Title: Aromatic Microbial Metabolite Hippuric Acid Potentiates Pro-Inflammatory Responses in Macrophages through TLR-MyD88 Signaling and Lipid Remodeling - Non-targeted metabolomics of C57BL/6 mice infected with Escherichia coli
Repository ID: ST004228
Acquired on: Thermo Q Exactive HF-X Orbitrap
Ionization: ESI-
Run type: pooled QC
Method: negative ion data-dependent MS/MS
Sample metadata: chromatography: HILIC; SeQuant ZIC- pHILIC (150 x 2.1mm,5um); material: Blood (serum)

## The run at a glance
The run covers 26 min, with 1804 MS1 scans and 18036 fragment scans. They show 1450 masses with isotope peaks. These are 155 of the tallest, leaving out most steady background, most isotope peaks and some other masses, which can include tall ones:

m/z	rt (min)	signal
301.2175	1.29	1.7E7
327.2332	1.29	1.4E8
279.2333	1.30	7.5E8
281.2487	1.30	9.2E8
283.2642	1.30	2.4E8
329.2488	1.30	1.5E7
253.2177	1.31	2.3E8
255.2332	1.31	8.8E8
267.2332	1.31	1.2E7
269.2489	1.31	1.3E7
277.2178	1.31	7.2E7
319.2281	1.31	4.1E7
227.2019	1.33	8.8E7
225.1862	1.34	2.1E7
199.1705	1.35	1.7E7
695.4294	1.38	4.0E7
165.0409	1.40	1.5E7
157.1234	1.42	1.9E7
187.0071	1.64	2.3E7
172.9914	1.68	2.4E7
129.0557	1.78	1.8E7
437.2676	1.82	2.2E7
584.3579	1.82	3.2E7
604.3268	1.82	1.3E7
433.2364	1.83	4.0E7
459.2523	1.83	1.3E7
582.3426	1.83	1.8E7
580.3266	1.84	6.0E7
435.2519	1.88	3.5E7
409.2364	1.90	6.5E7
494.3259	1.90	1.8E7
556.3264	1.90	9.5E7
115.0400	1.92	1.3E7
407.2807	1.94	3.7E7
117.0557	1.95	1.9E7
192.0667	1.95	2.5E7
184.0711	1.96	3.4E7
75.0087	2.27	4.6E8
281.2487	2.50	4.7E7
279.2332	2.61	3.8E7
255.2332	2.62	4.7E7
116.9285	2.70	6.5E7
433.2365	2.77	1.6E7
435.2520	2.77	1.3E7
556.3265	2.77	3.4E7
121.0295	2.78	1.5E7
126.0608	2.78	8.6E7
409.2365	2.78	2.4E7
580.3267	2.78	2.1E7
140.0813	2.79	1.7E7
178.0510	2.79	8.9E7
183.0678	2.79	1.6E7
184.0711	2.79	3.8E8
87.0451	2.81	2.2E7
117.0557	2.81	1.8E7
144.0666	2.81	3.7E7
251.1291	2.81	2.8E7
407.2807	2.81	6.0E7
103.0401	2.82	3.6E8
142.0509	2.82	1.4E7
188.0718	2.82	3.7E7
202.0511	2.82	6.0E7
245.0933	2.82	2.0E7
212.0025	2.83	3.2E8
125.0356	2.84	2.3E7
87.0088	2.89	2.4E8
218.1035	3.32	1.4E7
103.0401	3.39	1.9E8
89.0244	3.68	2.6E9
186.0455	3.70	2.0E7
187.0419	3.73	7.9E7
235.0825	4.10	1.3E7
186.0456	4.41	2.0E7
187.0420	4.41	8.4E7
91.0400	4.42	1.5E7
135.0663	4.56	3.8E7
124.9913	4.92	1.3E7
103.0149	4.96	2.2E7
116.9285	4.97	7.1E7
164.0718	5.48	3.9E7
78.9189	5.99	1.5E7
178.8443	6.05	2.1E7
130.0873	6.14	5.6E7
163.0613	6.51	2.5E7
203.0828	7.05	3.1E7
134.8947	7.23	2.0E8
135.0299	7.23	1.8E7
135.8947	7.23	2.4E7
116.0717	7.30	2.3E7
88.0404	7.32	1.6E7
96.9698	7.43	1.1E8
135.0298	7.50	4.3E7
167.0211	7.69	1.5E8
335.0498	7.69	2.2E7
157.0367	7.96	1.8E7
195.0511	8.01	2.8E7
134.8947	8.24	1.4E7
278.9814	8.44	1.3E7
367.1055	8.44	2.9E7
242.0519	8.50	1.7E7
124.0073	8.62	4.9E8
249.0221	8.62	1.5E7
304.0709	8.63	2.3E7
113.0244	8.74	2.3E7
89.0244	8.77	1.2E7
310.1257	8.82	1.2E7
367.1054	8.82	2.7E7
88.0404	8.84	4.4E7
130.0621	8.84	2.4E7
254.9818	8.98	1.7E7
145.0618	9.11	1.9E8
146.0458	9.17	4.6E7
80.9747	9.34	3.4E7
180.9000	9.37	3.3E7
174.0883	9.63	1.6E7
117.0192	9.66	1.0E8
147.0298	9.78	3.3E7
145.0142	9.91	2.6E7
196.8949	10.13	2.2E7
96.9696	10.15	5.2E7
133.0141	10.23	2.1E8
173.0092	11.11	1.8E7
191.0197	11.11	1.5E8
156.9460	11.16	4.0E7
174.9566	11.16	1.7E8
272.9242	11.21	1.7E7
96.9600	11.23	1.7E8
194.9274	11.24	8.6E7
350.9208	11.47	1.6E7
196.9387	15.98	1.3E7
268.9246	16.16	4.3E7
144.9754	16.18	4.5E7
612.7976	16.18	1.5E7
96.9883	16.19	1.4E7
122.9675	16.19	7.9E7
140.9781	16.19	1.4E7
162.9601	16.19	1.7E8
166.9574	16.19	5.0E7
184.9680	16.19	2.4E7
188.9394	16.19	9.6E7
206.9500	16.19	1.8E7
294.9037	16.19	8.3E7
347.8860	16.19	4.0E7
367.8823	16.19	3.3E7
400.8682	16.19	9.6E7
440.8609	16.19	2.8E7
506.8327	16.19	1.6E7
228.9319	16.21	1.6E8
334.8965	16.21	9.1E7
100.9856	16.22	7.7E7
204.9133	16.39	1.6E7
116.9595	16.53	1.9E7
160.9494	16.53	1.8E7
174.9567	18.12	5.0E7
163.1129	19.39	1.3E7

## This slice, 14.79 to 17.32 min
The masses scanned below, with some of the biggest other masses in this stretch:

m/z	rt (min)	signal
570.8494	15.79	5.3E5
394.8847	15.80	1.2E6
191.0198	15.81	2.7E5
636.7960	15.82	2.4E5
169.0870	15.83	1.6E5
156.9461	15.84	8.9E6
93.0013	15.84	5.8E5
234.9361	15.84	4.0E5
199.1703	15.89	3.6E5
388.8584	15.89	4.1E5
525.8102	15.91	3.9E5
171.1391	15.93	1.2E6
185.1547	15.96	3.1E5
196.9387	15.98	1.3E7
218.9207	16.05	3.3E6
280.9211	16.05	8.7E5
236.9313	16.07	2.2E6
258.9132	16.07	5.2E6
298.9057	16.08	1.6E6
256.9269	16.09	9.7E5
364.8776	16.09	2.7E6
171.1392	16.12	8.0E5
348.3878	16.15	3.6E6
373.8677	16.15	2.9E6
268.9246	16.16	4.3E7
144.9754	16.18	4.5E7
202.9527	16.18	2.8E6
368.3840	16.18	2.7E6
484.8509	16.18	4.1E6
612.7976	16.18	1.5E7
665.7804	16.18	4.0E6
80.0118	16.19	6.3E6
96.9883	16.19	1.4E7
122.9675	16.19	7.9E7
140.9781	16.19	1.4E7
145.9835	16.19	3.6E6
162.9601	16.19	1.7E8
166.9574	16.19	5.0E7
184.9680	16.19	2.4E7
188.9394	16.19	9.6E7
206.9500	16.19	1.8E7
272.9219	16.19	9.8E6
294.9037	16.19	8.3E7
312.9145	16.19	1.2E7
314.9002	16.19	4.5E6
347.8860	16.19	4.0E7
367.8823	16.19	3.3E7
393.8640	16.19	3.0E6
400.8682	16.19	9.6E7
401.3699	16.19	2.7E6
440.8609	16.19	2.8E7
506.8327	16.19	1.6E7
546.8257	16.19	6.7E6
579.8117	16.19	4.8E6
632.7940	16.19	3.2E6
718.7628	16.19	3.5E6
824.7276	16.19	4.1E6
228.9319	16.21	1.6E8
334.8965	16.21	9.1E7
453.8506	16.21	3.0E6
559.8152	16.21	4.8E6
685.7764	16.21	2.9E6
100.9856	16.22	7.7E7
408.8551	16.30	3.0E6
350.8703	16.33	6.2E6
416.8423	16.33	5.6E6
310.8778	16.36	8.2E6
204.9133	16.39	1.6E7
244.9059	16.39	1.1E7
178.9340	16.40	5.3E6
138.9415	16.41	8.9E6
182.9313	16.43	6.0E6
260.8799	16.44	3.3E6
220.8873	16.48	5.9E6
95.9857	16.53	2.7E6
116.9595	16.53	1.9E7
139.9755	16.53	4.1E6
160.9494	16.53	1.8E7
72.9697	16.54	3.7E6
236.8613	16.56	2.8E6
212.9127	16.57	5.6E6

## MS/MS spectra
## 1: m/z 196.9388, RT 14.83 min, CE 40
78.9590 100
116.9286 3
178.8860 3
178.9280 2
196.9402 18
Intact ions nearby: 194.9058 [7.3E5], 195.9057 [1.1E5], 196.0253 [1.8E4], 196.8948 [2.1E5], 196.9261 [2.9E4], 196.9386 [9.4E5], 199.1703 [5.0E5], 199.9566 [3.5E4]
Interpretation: Likely inorganic or metal-containing ion.

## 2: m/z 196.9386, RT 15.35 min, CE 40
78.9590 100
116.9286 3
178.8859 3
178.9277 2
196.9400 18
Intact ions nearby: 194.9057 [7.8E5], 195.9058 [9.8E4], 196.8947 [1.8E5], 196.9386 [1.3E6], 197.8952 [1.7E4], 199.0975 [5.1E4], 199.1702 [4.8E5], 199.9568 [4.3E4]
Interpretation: Likely inorganic or metal-containing ion.

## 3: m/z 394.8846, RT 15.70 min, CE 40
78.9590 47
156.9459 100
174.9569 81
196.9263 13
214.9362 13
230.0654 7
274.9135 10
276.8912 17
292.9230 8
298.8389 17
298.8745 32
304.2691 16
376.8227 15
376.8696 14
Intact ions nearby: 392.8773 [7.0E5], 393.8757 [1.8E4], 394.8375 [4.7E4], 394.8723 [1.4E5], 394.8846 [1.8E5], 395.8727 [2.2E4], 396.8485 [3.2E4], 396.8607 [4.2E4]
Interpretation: Likely inorganic or metal-containing ion. The spectrum may be mixed.

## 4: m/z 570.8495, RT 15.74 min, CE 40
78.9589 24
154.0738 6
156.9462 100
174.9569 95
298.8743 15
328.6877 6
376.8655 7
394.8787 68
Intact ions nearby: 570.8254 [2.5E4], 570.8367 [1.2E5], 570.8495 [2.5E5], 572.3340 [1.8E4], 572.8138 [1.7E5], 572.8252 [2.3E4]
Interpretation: Likely inorganic or metal-containing ion.

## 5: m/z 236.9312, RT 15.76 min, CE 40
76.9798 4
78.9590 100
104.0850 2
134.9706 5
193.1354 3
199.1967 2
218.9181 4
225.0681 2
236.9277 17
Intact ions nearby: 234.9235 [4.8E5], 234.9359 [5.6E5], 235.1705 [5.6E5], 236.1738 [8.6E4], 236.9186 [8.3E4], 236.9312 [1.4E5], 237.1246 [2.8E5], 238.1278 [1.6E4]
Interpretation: Likely inorganic or metal-containing ion. The spectrum may be mixed.

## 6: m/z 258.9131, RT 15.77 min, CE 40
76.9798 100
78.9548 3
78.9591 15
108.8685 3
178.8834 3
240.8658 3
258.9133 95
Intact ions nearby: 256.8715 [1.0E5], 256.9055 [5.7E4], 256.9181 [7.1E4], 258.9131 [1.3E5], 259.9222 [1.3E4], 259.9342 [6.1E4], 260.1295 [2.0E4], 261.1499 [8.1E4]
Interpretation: Likely inorganic or metal-containing ion.

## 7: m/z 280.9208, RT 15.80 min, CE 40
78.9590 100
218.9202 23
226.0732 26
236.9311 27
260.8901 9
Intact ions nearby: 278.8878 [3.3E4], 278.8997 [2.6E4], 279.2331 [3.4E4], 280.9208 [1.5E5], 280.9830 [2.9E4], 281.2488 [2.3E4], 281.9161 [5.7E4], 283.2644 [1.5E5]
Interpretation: Likely inorganic or metal-containing ion.

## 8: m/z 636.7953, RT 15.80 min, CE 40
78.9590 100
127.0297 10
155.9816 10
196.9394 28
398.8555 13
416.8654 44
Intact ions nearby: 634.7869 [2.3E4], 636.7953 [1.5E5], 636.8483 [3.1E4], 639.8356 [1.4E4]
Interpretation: Likely inorganic or metal-containing ion.

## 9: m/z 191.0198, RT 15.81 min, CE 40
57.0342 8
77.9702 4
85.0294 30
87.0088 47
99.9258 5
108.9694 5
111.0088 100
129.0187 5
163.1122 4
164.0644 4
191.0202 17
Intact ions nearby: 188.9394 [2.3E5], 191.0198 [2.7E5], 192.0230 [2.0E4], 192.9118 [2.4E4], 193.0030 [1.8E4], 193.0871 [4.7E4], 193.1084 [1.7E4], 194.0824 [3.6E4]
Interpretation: [M-H]-, C6H8O7, O=C(O)CC(O)(CC(=O)O)C(=O)O, Citric acid [level 2].
Peak formulas, by exact mass: 191.0202 = C6H7O7- precursor; 129.0187 = C5H5O4- (loss of CH2O3); 111.0088 = C5H3O3- (loss of CH4O4); 87.0088 = C3H3O3- (loss of C3H4O4); 85.0294 = C4H5O2- (loss of C2H2O5); 57.0342 = C3H5O- (loss of C3H2O6)

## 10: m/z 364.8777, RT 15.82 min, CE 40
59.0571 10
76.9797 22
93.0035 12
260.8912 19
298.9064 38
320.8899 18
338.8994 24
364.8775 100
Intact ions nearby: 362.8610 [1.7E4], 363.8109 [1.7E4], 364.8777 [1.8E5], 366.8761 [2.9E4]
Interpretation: Likely inorganic or metal-containing ion.

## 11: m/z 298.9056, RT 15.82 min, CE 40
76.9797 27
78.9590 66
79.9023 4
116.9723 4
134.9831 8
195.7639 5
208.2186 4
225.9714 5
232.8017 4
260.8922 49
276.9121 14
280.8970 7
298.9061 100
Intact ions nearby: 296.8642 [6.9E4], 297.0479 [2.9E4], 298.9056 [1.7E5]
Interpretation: Likely inorganic or metal-containing ion.

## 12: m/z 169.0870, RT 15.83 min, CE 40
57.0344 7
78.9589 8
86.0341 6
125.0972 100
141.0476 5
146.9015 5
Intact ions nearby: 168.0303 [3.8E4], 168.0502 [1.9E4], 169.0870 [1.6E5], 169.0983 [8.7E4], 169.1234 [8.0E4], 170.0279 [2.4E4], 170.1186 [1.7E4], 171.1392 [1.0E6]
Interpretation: Ion C9H13O3-, likely [M-H]- of C9H14O3; structure open.
Peak formulas, by exact mass: 125.0972 = C8H13O- (loss of CO2); 57.0344 = C3H5O- (loss of C6H8O2)

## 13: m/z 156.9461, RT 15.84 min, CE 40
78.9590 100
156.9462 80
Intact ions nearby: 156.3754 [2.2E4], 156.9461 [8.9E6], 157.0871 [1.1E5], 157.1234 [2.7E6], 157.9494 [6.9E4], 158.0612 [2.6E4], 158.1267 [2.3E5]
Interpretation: Likely inorganic or metal-containing ion. This scan alone may not settle the call.

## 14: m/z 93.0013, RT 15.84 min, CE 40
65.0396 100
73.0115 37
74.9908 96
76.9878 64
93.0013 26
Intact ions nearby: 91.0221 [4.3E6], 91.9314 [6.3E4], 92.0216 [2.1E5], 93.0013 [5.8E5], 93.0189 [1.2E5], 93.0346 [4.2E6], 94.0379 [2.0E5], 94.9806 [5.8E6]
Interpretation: Best ion formula, uncertain: C2H5O2S-. This ion alone may not settle the call. The spectrum may be mixed.

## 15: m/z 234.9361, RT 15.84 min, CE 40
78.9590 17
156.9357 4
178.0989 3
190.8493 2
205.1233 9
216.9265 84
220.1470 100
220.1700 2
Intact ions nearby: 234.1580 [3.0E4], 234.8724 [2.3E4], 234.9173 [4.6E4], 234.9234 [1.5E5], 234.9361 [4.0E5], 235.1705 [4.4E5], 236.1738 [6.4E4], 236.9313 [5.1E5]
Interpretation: Likely inorganic or metal-containing ion. The spectrum may be mixed.

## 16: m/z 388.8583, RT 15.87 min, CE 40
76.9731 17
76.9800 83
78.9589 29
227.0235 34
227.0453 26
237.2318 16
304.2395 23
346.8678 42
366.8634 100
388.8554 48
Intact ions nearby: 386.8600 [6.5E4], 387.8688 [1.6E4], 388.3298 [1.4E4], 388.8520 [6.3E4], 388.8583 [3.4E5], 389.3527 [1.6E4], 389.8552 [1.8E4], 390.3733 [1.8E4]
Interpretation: Likely inorganic or metal-containing ion.

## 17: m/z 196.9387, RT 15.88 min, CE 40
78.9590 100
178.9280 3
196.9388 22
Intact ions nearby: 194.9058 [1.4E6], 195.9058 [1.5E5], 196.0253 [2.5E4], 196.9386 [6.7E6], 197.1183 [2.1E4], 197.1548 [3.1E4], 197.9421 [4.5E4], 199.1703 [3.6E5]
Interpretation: Likely inorganic or metal-containing ion.

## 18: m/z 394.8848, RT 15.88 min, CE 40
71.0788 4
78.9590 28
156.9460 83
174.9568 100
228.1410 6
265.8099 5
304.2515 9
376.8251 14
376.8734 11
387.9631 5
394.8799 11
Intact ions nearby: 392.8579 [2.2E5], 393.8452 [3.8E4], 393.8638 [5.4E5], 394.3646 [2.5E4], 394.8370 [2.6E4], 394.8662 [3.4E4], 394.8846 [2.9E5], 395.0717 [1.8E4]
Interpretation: Likely inorganic or metal-containing ion.

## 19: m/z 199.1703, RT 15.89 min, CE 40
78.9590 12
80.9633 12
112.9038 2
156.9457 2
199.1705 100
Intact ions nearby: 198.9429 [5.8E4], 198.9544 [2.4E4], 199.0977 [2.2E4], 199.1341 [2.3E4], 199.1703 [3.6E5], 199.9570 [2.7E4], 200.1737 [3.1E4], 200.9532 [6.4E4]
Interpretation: The ion is C12H23O2-.

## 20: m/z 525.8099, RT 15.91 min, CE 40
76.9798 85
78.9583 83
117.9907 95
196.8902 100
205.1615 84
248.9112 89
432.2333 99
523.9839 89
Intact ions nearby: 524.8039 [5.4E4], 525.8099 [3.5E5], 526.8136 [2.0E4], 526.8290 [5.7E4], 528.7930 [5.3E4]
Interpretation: Likely inorganic or metal-containing ion.

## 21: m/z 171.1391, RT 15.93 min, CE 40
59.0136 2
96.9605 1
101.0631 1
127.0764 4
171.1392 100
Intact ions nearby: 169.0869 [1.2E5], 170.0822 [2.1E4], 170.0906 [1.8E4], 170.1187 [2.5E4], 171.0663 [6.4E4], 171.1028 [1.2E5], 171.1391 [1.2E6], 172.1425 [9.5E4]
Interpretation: Ion C10H19O2-, likely [M-H]- of C10H20O2; structure open.
Peak formulas, by exact mass: 171.1392 = C10H19O2- precursor; 127.0764 = C7H11O2- (loss of C3H8); 59.0136 = C2H3O2- (loss of C8H16)

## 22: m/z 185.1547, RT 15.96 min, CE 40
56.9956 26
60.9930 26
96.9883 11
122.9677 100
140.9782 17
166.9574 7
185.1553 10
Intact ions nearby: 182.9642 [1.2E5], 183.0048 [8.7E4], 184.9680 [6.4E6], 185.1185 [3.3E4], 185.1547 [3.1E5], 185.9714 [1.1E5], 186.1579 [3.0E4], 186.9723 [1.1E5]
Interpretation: Best ion formula, uncertain: C11H21O2-. Some main peaks are unassigned, so the spectrum may be mixed. The spectrum may be mixed.

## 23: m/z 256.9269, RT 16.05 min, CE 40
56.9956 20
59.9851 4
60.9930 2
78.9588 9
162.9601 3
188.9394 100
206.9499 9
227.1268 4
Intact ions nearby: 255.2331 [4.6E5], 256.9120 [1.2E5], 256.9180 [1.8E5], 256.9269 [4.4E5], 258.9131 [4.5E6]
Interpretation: Likely inorganic or metal-containing ion.

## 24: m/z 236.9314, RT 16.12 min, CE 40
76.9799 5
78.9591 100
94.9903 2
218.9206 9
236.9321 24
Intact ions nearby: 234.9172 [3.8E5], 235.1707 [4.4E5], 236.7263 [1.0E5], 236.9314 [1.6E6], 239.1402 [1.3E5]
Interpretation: Likely inorganic or metal-containing ion.

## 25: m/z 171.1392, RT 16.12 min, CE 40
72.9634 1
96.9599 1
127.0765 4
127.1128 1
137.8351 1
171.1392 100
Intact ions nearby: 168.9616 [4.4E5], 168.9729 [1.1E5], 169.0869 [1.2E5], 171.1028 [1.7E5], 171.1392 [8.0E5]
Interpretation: Ion C10H19O2-, likely [M-H]- of C10H20O2; structure open.
Possible structures for C10H20O2 [M-H]- (probability): 4-methyl-2-(propan-2-yl)hexanoic acid, CCC(C)CC(C(=O)O)C(C)C, p=15%; 2,5,5-trimethyl-2-propyl-1,3-dioxane, CCCC1(C)OCC(C)(C)CO1, p=5%; 2-butan-2-yl-3-methylpentanoic acid, CCC(C)C(C(=O)O)C(C)CC, p=4%; 3,3,5,5-tetramethylhexanoic acid, CC(C)(C)CC(C)(C)CC(=O)O, p=3%; other, p=73%
Peak formulas, by exact mass: 171.1392 = C10H19O2- precursor; 127.1128 = C8H15O- (loss of C2H4O); 127.0765 = C7H11O2- (loss of C3H8)

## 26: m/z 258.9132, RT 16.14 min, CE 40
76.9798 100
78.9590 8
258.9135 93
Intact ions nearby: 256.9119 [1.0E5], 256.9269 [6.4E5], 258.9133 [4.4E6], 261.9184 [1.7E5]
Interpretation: Formula candidates: C4H5BrClN2O4-, score 0.14.

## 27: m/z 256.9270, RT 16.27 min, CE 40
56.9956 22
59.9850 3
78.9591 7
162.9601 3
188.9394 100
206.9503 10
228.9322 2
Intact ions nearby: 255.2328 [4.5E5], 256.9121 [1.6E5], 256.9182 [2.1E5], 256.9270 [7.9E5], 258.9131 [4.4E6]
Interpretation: Likely inorganic or metal-containing ion.

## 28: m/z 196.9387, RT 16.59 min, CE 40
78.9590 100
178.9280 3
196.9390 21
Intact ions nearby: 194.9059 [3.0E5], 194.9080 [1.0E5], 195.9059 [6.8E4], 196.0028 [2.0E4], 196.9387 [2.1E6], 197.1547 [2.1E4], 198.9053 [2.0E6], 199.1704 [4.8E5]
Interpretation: Likely inorganic or metal-containing ion.

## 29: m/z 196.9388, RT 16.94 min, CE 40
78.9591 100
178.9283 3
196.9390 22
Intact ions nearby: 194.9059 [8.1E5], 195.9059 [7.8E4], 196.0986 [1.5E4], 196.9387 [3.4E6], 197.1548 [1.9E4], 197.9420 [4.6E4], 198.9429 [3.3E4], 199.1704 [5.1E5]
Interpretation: Likely inorganic or metal-containing ion.

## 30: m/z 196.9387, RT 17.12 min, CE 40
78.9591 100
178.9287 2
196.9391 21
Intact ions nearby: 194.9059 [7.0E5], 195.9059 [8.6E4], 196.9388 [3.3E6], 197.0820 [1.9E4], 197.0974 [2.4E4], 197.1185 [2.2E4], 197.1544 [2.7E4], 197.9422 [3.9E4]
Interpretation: Likely inorganic or metal-containing ion.

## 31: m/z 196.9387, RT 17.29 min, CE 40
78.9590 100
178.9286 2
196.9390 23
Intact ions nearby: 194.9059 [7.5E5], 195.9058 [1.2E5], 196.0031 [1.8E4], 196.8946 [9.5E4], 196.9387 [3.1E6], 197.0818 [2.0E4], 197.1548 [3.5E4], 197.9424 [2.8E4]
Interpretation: Likely inorganic or metal-containing ion.

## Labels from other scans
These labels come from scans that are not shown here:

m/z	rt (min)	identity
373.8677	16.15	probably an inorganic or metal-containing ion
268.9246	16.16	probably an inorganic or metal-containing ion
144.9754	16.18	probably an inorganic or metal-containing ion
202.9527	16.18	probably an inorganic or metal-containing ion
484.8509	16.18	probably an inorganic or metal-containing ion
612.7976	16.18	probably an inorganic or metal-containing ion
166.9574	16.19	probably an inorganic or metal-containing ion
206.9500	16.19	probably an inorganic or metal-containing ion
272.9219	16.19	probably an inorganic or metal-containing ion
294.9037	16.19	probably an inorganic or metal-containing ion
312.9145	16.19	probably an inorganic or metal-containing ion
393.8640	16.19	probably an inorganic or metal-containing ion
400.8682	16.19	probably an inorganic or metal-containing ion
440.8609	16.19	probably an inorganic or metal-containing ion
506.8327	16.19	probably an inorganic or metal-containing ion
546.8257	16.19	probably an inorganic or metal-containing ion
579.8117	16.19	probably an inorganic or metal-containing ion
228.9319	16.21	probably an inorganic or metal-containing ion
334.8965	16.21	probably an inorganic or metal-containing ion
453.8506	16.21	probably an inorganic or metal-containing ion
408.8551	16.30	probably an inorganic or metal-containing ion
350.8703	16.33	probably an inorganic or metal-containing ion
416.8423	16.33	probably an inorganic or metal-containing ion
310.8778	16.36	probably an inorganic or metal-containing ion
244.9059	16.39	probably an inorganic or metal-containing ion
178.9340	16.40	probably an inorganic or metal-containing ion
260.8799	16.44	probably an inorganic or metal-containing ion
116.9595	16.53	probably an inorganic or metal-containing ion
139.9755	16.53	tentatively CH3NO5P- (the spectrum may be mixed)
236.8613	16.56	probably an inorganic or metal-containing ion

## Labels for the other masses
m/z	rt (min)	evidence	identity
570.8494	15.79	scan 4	probably an inorganic or metal-containing ion
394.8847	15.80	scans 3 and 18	probably an inorganic or metal-containing ion
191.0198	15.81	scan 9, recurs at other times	putatively Citric acid, C6H8O7 [M-H]- (perhaps background, or a peak's tail)
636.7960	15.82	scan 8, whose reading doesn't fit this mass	not assigned
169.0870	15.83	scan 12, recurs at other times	probably C9H14O3 [M-H]- (perhaps background, or a peak's tail)
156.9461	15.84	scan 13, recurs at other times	probably an inorganic or metal-containing ion (perhaps background, or a peak's tail)
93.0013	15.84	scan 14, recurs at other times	tentatively C2H5O2S- (the spectrum may be mixed) (perhaps background, or a peak's tail)
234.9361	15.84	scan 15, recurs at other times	probably an inorganic or metal-containing ion (perhaps background, or a peak's tail)
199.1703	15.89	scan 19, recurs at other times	probably C12H23O2- (perhaps background, or a peak's tail)
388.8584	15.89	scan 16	probably an inorganic or metal-containing ion
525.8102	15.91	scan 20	probably an inorganic or metal-containing ion
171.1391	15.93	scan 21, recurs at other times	probably C10H20O2 [M-H]- (perhaps background, or a peak's tail)
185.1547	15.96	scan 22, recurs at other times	tentatively C11H21O2- (the spectrum may be mixed) (perhaps background, or a peak's tail)
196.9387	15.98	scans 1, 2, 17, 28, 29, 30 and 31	probably an inorganic or metal-containing ion
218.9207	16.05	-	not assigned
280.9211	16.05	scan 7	probably an inorganic or metal-containing ion
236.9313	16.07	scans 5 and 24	probably an inorganic or metal-containing ion
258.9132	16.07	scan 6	probably an inorganic or metal-containing ion
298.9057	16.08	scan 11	probably an inorganic or metal-containing ion
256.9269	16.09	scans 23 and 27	probably an inorganic or metal-containing ion
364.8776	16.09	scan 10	probably an inorganic or metal-containing ion
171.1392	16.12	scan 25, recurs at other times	probably C10H20O2 [M-H]- (perhaps background, or a peak's tail)
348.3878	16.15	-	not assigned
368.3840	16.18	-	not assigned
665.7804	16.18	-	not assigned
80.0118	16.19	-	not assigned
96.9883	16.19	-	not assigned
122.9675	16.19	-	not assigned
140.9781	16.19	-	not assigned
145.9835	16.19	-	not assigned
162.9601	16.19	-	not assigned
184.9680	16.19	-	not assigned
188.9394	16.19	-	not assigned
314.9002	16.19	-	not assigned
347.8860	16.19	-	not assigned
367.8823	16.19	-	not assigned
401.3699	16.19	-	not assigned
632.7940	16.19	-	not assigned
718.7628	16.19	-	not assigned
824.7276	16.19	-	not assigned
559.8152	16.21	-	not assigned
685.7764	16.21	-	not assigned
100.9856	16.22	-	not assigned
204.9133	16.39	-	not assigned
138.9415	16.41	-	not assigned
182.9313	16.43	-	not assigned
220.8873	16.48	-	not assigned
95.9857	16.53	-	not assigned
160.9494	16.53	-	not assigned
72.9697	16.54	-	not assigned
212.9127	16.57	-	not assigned